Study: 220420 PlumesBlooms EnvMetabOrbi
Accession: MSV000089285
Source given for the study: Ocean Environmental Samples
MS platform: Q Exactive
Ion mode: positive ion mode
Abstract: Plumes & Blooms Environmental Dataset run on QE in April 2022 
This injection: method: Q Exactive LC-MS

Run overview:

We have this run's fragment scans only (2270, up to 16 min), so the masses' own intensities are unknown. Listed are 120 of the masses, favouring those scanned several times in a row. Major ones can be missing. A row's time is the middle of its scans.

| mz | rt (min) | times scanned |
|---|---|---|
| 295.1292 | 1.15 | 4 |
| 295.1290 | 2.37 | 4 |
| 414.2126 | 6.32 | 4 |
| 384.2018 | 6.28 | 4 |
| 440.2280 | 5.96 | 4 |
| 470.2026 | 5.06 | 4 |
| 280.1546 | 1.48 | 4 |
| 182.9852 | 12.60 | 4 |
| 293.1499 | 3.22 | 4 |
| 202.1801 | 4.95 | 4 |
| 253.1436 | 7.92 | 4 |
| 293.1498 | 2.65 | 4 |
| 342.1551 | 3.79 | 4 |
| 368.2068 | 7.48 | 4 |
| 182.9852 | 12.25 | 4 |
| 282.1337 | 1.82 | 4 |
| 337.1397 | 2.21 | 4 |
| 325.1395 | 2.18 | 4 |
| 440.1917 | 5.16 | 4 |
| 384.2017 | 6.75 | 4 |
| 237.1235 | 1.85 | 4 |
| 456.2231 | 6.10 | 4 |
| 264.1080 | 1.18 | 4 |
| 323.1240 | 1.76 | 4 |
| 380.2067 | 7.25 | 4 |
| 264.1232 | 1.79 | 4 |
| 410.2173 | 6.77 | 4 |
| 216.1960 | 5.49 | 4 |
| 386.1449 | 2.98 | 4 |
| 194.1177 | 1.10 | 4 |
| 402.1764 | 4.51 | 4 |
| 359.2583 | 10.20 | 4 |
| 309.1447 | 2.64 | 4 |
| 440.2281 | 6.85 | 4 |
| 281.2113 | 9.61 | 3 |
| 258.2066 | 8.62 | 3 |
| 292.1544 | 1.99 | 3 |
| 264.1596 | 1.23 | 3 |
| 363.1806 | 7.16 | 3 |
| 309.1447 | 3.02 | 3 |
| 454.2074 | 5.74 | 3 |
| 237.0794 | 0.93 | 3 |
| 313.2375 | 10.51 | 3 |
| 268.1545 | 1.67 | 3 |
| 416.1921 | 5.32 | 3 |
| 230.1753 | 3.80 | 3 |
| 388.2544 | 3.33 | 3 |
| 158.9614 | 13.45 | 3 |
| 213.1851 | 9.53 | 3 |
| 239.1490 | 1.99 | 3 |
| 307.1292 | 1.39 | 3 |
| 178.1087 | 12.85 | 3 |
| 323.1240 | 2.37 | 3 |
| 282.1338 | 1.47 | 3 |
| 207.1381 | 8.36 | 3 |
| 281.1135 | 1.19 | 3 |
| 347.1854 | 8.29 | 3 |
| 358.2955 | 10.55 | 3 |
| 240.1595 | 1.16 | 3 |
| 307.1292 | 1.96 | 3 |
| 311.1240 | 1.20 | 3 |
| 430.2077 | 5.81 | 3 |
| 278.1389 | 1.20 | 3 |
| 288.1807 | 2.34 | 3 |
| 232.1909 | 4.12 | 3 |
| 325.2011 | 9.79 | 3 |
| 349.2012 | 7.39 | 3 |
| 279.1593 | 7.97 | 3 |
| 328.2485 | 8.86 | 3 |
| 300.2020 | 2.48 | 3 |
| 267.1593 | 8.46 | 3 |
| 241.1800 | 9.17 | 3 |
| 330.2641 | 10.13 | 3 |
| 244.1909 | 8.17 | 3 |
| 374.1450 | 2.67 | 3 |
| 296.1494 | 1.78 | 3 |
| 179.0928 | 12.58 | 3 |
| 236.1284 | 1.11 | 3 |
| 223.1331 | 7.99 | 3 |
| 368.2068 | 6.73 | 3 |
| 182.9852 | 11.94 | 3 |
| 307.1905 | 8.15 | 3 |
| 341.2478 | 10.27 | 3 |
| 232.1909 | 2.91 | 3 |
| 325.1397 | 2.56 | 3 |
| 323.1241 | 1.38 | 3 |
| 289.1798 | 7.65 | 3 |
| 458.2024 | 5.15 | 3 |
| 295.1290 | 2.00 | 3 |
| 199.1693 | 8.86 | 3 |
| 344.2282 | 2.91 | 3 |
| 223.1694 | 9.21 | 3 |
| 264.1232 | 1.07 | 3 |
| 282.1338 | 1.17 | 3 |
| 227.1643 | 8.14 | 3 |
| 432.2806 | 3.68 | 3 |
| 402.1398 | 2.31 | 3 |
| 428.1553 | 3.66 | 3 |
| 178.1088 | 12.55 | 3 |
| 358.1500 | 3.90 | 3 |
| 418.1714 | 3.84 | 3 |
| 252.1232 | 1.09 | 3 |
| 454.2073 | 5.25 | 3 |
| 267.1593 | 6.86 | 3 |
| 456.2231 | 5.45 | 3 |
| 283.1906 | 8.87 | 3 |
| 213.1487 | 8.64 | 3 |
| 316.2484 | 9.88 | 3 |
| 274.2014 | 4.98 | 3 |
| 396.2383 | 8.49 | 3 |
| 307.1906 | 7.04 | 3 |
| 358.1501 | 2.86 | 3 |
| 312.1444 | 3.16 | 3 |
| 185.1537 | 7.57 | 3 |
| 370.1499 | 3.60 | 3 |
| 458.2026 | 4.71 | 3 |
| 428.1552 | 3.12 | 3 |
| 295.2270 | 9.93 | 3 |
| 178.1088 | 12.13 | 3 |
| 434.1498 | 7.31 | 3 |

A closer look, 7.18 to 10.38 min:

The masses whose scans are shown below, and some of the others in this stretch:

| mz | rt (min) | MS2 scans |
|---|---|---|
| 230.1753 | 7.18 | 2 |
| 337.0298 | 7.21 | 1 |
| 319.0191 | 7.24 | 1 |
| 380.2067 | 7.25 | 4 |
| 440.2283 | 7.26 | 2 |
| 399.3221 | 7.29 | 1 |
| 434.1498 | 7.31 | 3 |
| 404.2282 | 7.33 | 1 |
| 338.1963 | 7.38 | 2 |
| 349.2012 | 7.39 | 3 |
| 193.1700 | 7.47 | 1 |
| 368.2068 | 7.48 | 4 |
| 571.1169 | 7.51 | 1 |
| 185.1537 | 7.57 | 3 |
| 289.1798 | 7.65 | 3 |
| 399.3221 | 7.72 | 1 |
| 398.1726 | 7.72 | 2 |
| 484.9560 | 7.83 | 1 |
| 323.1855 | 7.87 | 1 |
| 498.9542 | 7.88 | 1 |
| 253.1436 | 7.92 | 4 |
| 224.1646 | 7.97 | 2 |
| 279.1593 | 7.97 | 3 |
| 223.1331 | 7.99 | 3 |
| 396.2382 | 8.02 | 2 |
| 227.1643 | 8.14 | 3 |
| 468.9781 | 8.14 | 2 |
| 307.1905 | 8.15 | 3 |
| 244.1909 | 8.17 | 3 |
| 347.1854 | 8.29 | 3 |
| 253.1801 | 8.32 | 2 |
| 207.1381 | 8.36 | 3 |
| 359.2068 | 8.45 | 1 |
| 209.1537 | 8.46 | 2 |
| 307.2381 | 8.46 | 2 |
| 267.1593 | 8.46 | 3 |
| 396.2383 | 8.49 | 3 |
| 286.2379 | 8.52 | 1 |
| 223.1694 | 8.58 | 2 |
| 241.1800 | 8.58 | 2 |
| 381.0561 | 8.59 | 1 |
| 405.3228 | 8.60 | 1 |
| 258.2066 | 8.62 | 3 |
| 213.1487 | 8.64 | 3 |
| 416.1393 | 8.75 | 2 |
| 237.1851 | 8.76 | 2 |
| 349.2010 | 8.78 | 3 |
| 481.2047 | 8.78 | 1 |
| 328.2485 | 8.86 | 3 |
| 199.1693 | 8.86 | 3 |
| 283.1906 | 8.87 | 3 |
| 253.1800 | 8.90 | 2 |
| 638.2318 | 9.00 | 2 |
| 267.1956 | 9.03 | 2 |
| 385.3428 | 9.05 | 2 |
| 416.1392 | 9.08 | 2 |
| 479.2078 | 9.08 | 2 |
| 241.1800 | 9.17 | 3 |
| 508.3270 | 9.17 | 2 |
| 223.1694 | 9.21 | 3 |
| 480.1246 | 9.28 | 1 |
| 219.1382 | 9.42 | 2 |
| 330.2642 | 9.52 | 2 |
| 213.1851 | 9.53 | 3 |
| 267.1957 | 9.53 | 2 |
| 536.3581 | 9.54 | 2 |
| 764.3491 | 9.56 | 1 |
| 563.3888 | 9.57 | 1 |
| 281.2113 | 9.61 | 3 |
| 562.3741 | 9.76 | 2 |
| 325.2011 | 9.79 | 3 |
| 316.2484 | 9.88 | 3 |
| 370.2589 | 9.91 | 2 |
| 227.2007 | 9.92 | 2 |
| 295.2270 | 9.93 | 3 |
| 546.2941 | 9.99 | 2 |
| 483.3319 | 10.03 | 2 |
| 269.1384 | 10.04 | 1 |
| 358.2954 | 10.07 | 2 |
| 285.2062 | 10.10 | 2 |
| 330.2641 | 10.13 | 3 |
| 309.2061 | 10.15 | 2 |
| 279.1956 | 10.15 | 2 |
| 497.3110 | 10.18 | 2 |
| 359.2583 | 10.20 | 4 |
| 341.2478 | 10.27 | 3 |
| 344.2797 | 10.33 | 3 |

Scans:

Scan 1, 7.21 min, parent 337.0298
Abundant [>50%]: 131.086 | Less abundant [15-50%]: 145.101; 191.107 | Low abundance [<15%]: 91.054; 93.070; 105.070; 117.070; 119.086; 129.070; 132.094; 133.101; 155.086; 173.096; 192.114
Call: Small ions: 131.086 C10H11+, 129.070 C10H9+, 117.070 C9H9+, 105.070 C8H9+, 91.054 C7H7+. Tentative formulas, best first: C13H14BrN4O2+, score 0.23. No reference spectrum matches.

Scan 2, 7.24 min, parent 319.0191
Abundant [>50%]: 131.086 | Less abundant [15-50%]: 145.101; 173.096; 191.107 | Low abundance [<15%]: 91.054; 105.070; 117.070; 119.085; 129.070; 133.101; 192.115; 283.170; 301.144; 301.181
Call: Small ions: 117.070 C9H9+, 105.070 C8H9+, 91.054 C7H7+. No formula scored well. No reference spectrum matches.

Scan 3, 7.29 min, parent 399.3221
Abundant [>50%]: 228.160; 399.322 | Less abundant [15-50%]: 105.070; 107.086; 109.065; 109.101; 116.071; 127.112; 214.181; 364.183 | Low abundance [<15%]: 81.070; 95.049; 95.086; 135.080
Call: Ion formula probably C22H43N2O4+. Confidence 0.56.
Fragment ions:
  m/z 399.322 C22H43N2O4+ precursor
  m/z 228.160 C12H22NO3+ (C10H21NO lost)
  m/z 214.181 C12H24NO2+ (C10H19NO2 lost)
  m/z 135.080 C9H11O+
  m/z 127.112 C8H15O+
  m/z 116.071 C5H10NO2+
  m/z 109.101 C8H13+
  m/z 109.065 C7H9O+
  m/z 107.086 C8H11+
  m/z 105.070 C8H9+
  m/z 95.086 C7H11+
  m/z 95.049 C6H7O+
  m/z 81.070 C6H9+

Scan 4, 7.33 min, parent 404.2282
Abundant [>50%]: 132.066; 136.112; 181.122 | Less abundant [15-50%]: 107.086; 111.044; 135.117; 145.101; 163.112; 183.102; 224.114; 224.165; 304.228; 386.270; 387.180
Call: Neutral losses: C6H12O6 to 224.165. Tentative formulas, best first: C19H34NO8+, score 0.71. Assuming C19H34NO8+: assigned product ions: 224.165 C13H22NO2+, 224.114 C8H18NO6+, 183.102 C10H15O3+, 181.122 C11H17O2+, 163.112 C11H15O+, 135.117 C10H15+, 111.044 C6H7O2+, 107.086 C8H11+. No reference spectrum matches.

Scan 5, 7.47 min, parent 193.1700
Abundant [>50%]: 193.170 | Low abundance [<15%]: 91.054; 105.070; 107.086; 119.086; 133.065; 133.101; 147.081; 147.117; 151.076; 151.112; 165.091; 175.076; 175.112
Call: Ion formula probably C12H21N2+. Another ion of the same compound would help confirm this.

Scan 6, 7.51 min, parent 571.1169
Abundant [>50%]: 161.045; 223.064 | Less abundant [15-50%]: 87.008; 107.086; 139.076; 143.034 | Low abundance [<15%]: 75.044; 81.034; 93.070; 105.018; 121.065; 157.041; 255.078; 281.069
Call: Small ions: 161.045 C6H9O5+, 143.034 C6H7O4+, 139.076 C8H11O2+, 121.065 C8H9O+, 107.086 C8H11+, 105.018 C3H5O4+, 93.070 C7H9+, 87.008 C3H3O3+, 81.034 C5H5O+, 75.044 C3H7O2+. No formula scored well. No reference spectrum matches.

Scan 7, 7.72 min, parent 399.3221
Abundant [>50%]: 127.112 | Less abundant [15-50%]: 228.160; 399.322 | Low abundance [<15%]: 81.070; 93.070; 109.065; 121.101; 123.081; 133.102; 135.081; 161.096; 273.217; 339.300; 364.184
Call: Ion formula probably C22H43N2O4+. Confidence 0.69.
Fragment ions:
  m/z 399.322 C22H43N2O4+ precursor
  m/z 273.217 C14H29N2O3+ (C8H14O lost)
  m/z 228.160 C12H22NO3+ (C10H21NO lost)
  m/z 127.112 C8H15O+
  m/z 109.065 C7H9O+

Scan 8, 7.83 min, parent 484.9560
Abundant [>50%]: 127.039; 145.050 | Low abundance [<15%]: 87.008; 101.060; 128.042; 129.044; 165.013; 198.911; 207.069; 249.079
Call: Small ions: 145.050 C6H9O4+, 127.039 C6H7O3+, 87.008 C3H3O3+. No formula scored well. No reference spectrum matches.

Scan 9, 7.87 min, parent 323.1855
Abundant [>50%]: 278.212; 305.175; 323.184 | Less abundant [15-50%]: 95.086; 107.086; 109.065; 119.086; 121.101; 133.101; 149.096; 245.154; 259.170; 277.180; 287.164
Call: Likely formula C18H26O5 ([M+H]+, ion C18H27O5+). Confidence 0.71.
Fragment ions:
  m/z 323.184 C18H27O5+ precursor
  m/z 305.175 C18H25O4+ (H2O lost)
  m/z 287.164 C18H23O3+ (2 H2O lost)
  m/z 277.180 C17H25O3+ (CH2O2 lost)
  m/z 259.170 C17H23O2+ (CH2O2 + H2O lost)
  m/z 245.154 C16H21O2+ (C2H6O3 lost)
  m/z 149.096 C10H13O+ (C8H14O4 lost)
  m/z 119.086 C9H11+
  m/z 109.065 C7H9O+
  m/z 107.086 C8H11+
  m/z 95.086 C7H11+
Ranked candidates for C18H26O5 [M+H]+:
  CC=CCC1C(=O)OC2OC3(C)CCC4C(C)CCC1C24OO3 (0.24)
  C=C1COC2OC3OC4(C)CCC5C(C)CCC(C12C)C35OO4 (0.04)
  none of these (0.72)

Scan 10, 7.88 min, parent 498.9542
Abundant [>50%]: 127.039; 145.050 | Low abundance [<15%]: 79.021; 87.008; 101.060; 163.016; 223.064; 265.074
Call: Small ions: 145.050 C6H9O4+, 127.039 C6H7O3+, 87.008 C3H3O3+. No formula scored well. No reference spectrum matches.

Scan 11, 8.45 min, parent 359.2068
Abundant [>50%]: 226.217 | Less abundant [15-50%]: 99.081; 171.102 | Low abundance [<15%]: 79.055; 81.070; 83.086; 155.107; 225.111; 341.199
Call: Ion formula probably C18H31O7+. Another ion of the same compound would help confirm this. Some main peaks are unassigned, so the spectrum may be mixed.

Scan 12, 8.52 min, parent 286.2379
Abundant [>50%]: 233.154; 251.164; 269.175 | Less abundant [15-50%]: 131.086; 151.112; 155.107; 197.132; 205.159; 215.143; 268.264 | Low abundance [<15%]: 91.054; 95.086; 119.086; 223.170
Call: Ion formula probably C16H32NO3+. This spectrum alone may not be enough to confirm it. Some main peaks are unassigned, so the spectrum may be mixed.

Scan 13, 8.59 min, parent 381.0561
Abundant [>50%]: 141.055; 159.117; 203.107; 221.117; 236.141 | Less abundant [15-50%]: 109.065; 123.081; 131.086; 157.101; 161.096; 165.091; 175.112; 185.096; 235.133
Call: Small ions: 165.091 C10H13O2+, 159.117 C12H15+, 157.101 C12H13+, 141.055 C7H9O3+, 131.086 C10H11+, 123.081 C8H11O+, 109.065 C7H9O+. Tentative formulas, best first: C15H18BrN4O3+, score 0.08. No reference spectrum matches.

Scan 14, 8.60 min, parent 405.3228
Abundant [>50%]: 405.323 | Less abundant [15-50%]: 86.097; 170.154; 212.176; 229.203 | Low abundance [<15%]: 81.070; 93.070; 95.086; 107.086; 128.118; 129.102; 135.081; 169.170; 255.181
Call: Likely formula C23H40N4O2 ([M+H]+, ion C23H41N4O2+). Confidence 0.85.
Fragment ions:
  m/z 405.323 C23H41N4O2+ precursor
  m/z 255.181 C12H23N4O2+ (C11H18 lost)
  m/z 229.203 C11H25N4O+ (C12H16O lost)
  m/z 212.176 C11H22N3O+ (C12H19NO lost)
  m/z 170.154 C10H20NO+
  m/z 169.170 C10H21N2+
  m/z 135.081 C9H11O+
  m/z 129.102 C6H13N2O+
  m/z 128.118 C6H14N3+
  m/z 107.086 C8H11+
  m/z 95.086 C7H11+
  m/z 93.070 C7H9+
  m/z 86.097 C5H12N+
  m/z 81.070 C6H9+

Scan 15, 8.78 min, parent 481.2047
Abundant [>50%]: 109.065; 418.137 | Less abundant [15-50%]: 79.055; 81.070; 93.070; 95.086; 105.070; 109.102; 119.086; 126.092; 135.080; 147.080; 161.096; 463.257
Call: Small ions: 147.080 C10H11O+, 135.080 C9H11O+, 126.092 C7H12NO+, 119.086 C9H11+, 109.102 C8H13+, 109.065 C7H9O+, 105.070 C8H9+, 95.086 C7H11+, 93.070 C7H9+, 81.070 C6H9+, 79.055 C6H7+. No formula scored well. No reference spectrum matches.

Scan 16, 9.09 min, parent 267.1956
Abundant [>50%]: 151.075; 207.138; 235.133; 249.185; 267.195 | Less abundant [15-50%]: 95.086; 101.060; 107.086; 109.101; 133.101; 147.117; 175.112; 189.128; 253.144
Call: Ion formula C16H27O3+; adduct and structure open. Confidence 0.99.
Fragment ions:
  m/z 267.195 C16H27O3+ precursor
  m/z 249.185 C16H25O2+ (H2O lost)
  m/z 207.138 C13H19O2+ (C3H8O lost)
  m/z 189.128 C13H17O+
  m/z 151.075 C9H11O2+ (C7H16O lost)
  m/z 147.117 C11H15+ (C5H12O3 lost)
  m/z 109.101 C8H13+ (C8H14O3 lost)
  m/z 107.086 C8H11+ (C8H16O3 lost)
  m/z 101.060 C5H9O2+ (C11H18O lost)
  m/z 95.086 C7H11+ (C9H16O3 lost)

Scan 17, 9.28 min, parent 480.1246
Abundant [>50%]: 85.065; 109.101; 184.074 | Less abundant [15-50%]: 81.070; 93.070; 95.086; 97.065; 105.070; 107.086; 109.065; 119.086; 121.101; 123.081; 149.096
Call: Small ions: 149.096 C10H13O+, 123.081 C8H11O+, 119.086 C9H11+, 109.101 C8H13+, 109.065 C7H9O+, 107.086 C8H11+, 105.070 C8H9+, 97.065 C6H9O+, 95.086 C7H11+, 93.070 C7H9+, 85.065 C5H9O+, 81.070 C6H9+. No formula scored well. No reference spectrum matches.

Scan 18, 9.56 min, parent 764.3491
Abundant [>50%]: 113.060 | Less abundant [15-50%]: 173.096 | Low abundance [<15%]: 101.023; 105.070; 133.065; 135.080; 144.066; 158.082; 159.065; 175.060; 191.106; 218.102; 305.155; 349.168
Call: Ion formula probably C38H54NO15+. Confidence 0.73.
Fragment ions:
  m/z 305.155 C21H21O2+
  m/z 218.102 C9H16NO5+
  m/z 191.106 C12H15O2+
  m/z 175.060 C7H11O5+
  m/z 173.096 C12H13O+
  m/z 159.065 C7H11O4+
  m/z 158.082 C7H12NO3+
  m/z 135.080 C9H11O+
  m/z 133.065 C9H9O+
  m/z 113.060 C6H9O2+
  m/z 105.070 C8H9+
  m/z 101.023 C4H5O3+

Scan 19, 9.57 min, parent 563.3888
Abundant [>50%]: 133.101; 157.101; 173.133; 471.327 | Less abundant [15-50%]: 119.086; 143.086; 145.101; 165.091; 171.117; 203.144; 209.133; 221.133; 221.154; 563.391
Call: Likely formula C40H50O2 ([M+H]+, ion C40H51O2+). Confidence 0.80. Likely class: Prenol lipids.
Fragment ions:
  m/z 563.391 C40H51O2+ precursor
  m/z 471.327 C33H43O2+ (C7H8 lost)
  m/z 221.154 C14H21O2+
  m/z 221.133 C17H17+
  m/z 209.133 C16H17+
  m/z 203.144 C14H19O+
  m/z 173.133 C13H17+
  m/z 171.117 C13H15+
  m/z 165.091 C10H13O2+
  m/z 157.101 C12H13+
  m/z 143.086 C11H11+
  m/z 119.086 C9H11+

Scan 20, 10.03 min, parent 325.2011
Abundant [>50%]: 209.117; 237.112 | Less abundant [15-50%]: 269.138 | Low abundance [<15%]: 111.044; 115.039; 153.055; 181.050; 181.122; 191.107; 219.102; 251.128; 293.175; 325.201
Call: Ion formula probably C18H29O5+. Confidence 0.84.
Fragment ions:
  m/z 325.201 C18H29O5+ precursor
  m/z 293.175 C17H25O4+ (CH4O lost)
  m/z 269.138 C14H21O5+ (C4H8 lost)
  m/z 237.112 C13H17O4+ (C5H12O lost)
  m/z 209.117 C12H17O3+ (C6H12O2 lost)
  m/z 191.107 C12H15O2+ (C6H14O3 lost)
  m/z 181.050 C9H9O4+ (C9H20O lost)
  m/z 153.055 C8H9O3+ (C10H20O2 lost)
  m/z 111.044 C6H7O2+

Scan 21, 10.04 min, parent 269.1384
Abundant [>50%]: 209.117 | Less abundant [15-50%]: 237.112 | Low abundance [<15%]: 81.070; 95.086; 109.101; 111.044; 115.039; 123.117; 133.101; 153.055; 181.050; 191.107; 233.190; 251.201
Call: Ion formula C14H21O5+; adduct and structure open. Confidence 0.98.
Fragment ions:
  m/z 237.112 C13H17O4+ (CH4O lost)
  m/z 209.117 C12H17O3+ (C2H4O2 lost)
  m/z 191.107 C12H15O2+ (C2H6O3 lost)
  m/z 181.050 C9H9O4+ (C5H12O lost)
  m/z 153.055 C8H9O3+ (C6H12O2 lost)
  m/z 123.117 C9H15+ (C5H6O5 lost)
  m/z 115.039 C5H7O3+ (C9H14O2 lost)
  m/z 111.044 C6H7O2+ (C8H14O3 lost)
  m/z 109.101 C8H13+ (C6H8O5 lost)
  m/z 95.086 C7H11+ (C7H10O5 lost)
  m/z 81.070 C6H9+ (C8H12O5 lost)

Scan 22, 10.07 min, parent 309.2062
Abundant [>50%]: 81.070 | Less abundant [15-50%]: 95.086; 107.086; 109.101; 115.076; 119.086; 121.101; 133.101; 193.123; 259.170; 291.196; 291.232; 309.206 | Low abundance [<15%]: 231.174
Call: Ion formula C18H29O4+; adduct and structure open. Confidence 1.00.
Fragment ions:
  m/z 309.206 C18H29O4+ precursor
  m/z 291.196 C18H27O3+ (H2O lost)
  m/z 259.170 C17H23O2+
  m/z 231.174 C16H23O+ (C2H6O3 lost)
  m/z 193.123 C12H17O2+ (C6H12O2 lost)
  m/z 119.086 C9H11+ (C9H18O4 lost)
  m/z 115.076 C6H11O2+ (C12H18O2 lost)
  m/z 109.101 C8H13+
  m/z 107.086 C8H11+
  m/z 95.086 C7H11+
  m/z 81.070 C6H9+

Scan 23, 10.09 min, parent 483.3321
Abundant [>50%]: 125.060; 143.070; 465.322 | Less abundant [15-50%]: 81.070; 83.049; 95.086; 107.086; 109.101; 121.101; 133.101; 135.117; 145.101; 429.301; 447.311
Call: Ion formula C27H47O7+; adduct and structure open. Confidence 0.99.
Fragment ions:
  m/z 465.322 C27H45O6+ (H2O lost)
  m/z 447.311 C27H43O5+ (2 H2O lost)
  m/z 429.301 C27H41O4+ (3 H2O lost)
  m/z 143.070 C7H11O3+
  m/z 135.117 C10H15+
  m/z 125.060 C7H9O2+
  m/z 109.101 C8H13+
  m/z 107.086 C8H11+
  m/z 95.086 C7H11+
  m/z 83.049 C5H7O+
  m/z 81.070 C6H9+

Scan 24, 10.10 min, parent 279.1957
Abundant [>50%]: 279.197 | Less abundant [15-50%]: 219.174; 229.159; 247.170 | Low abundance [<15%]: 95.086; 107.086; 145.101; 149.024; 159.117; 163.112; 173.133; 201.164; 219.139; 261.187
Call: Ion formula C17H27O3+; adduct and structure open. Confidence 1.00.
Fragment ions:
  m/z 279.197 C17H27O3+ precursor
  m/z 247.170 C16H23O2+ (CH4O lost)
  m/z 229.159 C16H21O+
  m/z 219.174 C15H23O+ (C2H4O2 lost)
  m/z 219.139 C14H19O2+ (C3H8O lost)
  m/z 201.164 C15H21+ (C2H6O3 lost)
  m/z 173.133 C13H17+ (C4H10O3 lost)
  m/z 163.112 C11H15O+ (C6H12O2 lost)
  m/z 159.117 C12H15+ (C5H12O3 lost)
  m/z 107.086 C8H11+ (C9H16O3 lost)
  m/z 95.086 C7H11+ (C10H16O3 lost)

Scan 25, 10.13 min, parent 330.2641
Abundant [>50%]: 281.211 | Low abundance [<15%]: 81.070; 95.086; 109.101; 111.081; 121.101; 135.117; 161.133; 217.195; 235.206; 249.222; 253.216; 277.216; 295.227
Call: Likely formula C18H32O4 ([M+NH4]+, ion C18H36NO4+). Confidence 0.94.
Fragment ions:
  m/z 295.227 C18H31O3+ (H2O + NH3 lost)
  m/z 281.211 C17H29O3+
  m/z 277.216 C18H29O2+ (2 H2O + NH3 lost)
  m/z 253.216 C16H29O2+ (C2H7NO2 lost)
  m/z 249.222 C17H29O+
  m/z 235.206 C16H27O+
  m/z 217.195 C16H25+
  m/z 161.133 C12H17+
  m/z 135.117 C10H15+
  m/z 111.081 C7H11O+
  m/z 109.101 C8H13+
  m/z 95.086 C7H11+
  m/z 81.070 C6H9+

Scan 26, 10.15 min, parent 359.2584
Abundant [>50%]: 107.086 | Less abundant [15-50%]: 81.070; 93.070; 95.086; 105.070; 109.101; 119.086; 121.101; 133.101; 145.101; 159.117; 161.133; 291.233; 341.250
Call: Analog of terpestacin (CC1=CCC2(C)C(=O)C(=O)C(=C(C)CO)C2CCC(C)C(O)CCC(C)=CCC1); mass difference -44.0262, -C2H4O. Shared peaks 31, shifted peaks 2. That gives C23H34O3 ([M+H]+). Treat the relationship as a lead only.
Fragment ions:
  m/z 161.133 C12H17+ (C11H18O3 lost)
  m/z 159.117 C12H15+
  m/z 119.086 C9H11+
  m/z 109.101 C8H13+
  m/z 107.086 C8H11+
  m/z 105.070 C8H9+
  m/z 95.086 C7H11+
  m/z 93.070 C7H9+
  m/z 81.070 C6H9+

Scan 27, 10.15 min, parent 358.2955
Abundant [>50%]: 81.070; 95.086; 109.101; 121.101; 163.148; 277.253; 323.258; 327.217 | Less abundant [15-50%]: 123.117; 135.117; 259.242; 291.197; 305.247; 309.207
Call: Likely formula C20H36O4 ([M+NH4]+, ion C20H40NO4+). Confidence 0.96.
Fragment ions:
  m/z 323.258 C20H35O3+ (H2O + NH3 lost)
  m/z 305.247 C20H33O2+ (2 H2O + NH3 lost)
  m/z 277.253 C19H33O+
  m/z 259.242 C19H31+
  m/z 163.148 C12H19+
  m/z 135.117 C10H15+
  m/z 123.117 C9H15+
  m/z 109.101 C8H13+
  m/z 95.086 C7H11+
  m/z 81.070 C6H9+

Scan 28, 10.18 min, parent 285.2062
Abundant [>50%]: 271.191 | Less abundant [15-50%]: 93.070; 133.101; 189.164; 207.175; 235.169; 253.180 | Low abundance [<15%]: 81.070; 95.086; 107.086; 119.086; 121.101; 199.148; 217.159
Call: Likely formula C16H28O4 ([M+H]+, ion C16H29O4+). Confidence 0.90.
Fragment ions:
  m/z 271.191 C15H27O4+ (CH2 lost)
  m/z 253.180 C15H25O3+ (CH4O lost)
  m/z 235.169 C15H23O2+
  m/z 217.159 C15H21O+
  m/z 207.175 C14H23O+ (C2H6O3 lost)
  m/z 199.148 C15H19+
  m/z 189.164 C14H21+
  m/z 119.086 C9H11+
  m/z 107.086 C8H11+ (C8H18O4 lost)
  m/z 95.086 C7H11+ (C9H18O4 lost)
  m/z 93.070 C7H9+ (C9H20O4 lost)
  m/z 81.070 C6H9+

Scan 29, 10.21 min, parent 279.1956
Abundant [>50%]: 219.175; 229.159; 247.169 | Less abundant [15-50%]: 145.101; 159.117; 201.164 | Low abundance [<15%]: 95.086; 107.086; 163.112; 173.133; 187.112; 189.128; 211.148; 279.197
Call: Ion formula C17H27O3+; adduct and structure open. Confidence 1.00.
Fragment ions:
  m/z 279.197 C17H27O3+ precursor
  m/z 247.169 C16H23O2+ (CH4O lost)
  m/z 229.159 C16H21O+
  m/z 219.175 C15H23O+ (C2H4O2 lost)
  m/z 211.148 C16H19+
  m/z 201.164 C15H21+ (C2H6O3 lost)
  m/z 189.128 C13H17O+ (C4H10O2 lost)
  m/z 173.133 C13H17+ (C4H10O3 lost)
  m/z 163.112 C11H15O+ (C6H12O2 lost)
  m/z 159.117 C12H15+ (C5H12O3 lost)
  m/z 107.086 C8H11+ (C9H16O3 lost)
  m/z 95.086 C7H11+ (C10H16O3 lost)

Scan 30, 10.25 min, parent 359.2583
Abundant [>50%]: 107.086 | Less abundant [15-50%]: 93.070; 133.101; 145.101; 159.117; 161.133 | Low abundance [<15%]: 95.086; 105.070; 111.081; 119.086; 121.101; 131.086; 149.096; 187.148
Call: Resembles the [M+H]+ spectrum of Bufalin (CC12CCC(O)CC1CCC1C2CCC2(C)C(c3ccc(=O)oc3)CCC12O, m/z 387.2530); the precursor differs by -CO. (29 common, 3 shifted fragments) Likely C23H34O3, observed as [M+H]+. The formula is firmer than the structure.
Fragment ions:
  m/z 187.148 C14H19+ (C9H16O3 lost)
  m/z 161.133 C12H17+ (C11H18O3 lost)
  m/z 159.117 C12H15+
  m/z 131.086 C10H11+
  m/z 119.086 C9H11+
  m/z 107.086 C8H11+
  m/z 105.070 C8H9+
  m/z 95.086 C7H11+
  m/z 93.070 C7H9+

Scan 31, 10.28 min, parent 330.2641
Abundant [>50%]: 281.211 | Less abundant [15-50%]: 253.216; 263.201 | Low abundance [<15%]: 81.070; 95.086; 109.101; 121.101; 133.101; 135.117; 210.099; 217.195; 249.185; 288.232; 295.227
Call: Ion formula C18H36NO4+; adduct and structure open. Confidence 1.00.
Fragment ions:
  m/z 295.227 C18H31O3+ (H2O + NH3 lost)
  m/z 281.211 C17H29O3+
  m/z 263.201 C17H27O2+
  m/z 253.216 C16H29O2+ (C2H7NO2 lost)
  m/z 249.185 C16H25O2+
  m/z 217.195 C16H25+
  m/z 135.117 C10H15+
  m/z 109.101 C8H13+
  m/z 95.086 C7H11+
  m/z 81.070 C6H9+

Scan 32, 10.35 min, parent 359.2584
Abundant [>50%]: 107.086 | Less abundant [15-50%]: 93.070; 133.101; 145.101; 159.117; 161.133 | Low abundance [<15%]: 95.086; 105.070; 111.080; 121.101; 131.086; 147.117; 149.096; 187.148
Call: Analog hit: Bufalin | CC12CCC(O)CC1CCC1C2CCC2(C)C(c3ccc(=O)oc3)CCC12O | [M+H]+ | delta -27.9949 | -CO. 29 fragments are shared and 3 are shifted. So [M+H]+ of C23H34O3. Treat the relationship as a lead only.
Fragment ions:
  m/z 187.148 C14H19+ (C9H16O3 lost)
  m/z 161.133 C12H17+ (C11H18O3 lost)
  m/z 159.117 C12H15+
  m/z 147.117 C11H15+
  m/z 131.086 C10H11+
  m/z 107.086 C8H11+
  m/z 105.070 C8H9+
  m/z 95.086 C7H11+
  m/z 93.070 C7H9+

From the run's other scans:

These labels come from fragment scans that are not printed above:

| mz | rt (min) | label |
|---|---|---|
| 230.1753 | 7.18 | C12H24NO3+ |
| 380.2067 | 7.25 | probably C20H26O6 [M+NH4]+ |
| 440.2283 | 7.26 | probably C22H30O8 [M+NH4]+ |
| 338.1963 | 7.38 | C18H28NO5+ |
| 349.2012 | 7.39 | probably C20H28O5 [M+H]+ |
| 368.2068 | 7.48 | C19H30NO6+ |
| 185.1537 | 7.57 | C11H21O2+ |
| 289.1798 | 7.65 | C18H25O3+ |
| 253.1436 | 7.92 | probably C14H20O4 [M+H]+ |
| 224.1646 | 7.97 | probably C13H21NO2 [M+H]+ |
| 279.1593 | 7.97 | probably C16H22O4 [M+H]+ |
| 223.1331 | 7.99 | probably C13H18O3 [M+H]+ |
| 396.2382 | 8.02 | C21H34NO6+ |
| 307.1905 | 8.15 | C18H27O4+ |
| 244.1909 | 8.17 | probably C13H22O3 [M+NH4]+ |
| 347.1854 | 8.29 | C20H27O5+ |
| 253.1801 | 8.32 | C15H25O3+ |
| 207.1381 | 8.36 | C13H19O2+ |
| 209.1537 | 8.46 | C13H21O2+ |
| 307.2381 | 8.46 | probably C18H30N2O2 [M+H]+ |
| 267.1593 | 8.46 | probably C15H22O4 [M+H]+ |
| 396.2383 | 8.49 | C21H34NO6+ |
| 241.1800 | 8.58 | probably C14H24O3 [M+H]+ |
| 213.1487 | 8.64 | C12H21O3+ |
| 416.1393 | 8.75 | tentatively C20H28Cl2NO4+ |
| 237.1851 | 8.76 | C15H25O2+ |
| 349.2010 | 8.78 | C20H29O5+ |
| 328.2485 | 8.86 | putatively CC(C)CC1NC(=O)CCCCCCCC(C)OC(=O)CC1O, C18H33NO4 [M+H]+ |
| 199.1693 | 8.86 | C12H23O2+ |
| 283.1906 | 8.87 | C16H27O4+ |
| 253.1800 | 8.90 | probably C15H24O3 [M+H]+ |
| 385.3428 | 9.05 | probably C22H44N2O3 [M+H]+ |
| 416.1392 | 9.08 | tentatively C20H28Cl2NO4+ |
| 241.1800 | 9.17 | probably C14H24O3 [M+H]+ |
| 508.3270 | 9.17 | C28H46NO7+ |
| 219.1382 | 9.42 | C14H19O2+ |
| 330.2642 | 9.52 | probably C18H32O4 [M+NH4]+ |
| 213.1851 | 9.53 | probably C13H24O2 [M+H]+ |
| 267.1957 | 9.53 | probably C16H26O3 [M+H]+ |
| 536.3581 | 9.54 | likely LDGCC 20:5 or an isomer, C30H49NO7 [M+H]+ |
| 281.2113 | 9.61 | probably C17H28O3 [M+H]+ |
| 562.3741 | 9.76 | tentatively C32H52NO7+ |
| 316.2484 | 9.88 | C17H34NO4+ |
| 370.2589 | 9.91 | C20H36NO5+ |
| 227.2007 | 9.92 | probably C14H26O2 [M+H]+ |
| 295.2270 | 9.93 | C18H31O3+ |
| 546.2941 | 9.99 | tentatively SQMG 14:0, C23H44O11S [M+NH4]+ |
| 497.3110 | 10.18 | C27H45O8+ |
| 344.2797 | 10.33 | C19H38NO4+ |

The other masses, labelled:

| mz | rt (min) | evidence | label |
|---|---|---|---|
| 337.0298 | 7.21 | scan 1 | not assigned |
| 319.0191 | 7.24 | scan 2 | not assigned |
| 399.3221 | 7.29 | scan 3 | tentatively C22H43N2O4+ |
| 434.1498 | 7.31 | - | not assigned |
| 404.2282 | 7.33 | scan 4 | not assigned |
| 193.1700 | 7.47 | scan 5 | tentatively C12H21N2+ |
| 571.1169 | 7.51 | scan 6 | not assigned |
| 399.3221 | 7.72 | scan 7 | tentatively C22H43N2O4+ |
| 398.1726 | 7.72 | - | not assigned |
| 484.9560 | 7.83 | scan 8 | not assigned |
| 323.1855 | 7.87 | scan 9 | probably C18H26O5 [M+H]+ |
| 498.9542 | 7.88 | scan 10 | not assigned |
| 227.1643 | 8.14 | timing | probably [M+H]+ of the molecule that gives 244.1909 (C13H22O3) |
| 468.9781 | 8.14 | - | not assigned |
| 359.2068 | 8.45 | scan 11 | tentatively C18H31O7+ (the spectrum may be mixed) |
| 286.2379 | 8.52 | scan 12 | tentatively C16H32NO3+ (the spectrum may be mixed) |
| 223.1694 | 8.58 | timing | probably [M+H-H2O]+ of the molecule that gives 241.1800 (C14H24O3) |
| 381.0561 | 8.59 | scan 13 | not assigned |
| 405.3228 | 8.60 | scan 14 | probably C23H40N4O2 [M+H]+ |
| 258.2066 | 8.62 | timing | probably [M+NH4]+ of the molecule that gives 241.1800 (C14H24O3) |
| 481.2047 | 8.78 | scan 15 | not assigned |
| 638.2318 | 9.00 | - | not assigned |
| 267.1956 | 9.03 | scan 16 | C16H27O3+ |
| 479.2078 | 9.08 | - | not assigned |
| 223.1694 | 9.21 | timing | probably [M+H-H2O]+ of the molecule that gives 241.1800 (C14H24O3) |
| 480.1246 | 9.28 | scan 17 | not assigned |
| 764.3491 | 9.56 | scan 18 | tentatively C38H54NO15+ |
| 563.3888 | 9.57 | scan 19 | probably C40H50O2 [M+H]+ |
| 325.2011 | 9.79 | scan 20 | tentatively C18H29O5+ |
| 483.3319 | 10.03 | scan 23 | C27H47O7+ |
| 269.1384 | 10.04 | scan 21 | C14H21O5+ |
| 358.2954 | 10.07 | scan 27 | probably C20H36O4 [M+NH4]+ |
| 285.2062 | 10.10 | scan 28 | probably C16H28O4 [M+H]+ |
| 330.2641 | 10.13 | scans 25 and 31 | probably C18H32O4 [M+NH4]+ |
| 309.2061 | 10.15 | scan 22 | C18H29O4+ |
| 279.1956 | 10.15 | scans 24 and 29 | C17H27O3+ |
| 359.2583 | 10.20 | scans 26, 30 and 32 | probably C23H34O3 [M+H]+ |
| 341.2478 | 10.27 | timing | probably [M+H-H2O]+ of the molecule that gives 359.2583 (C23H34O3) |

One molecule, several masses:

- At 8.17 min, 2 masses probably come from one molecule, C13H22O3: 244.1909 [M+NH4]+ and 227.1643 [M+H]+.
- At 8.58 min, 3 masses probably come from one molecule, C14H24O3: 241.1800 [M+H]+, 258.2066 [M+NH4]+ and 223.1694 [M+H-H2O]+.
- At 9.17 min, 2 masses probably come from one molecule, C14H24O3: 241.1800 [M+H]+ and 223.1694 [M+H-H2O]+.
- At 10.20 min, 2 masses probably come from one molecule, C23H34O3: 359.2583 [M+H]+ and 341.2478 [M+H-H2O]+.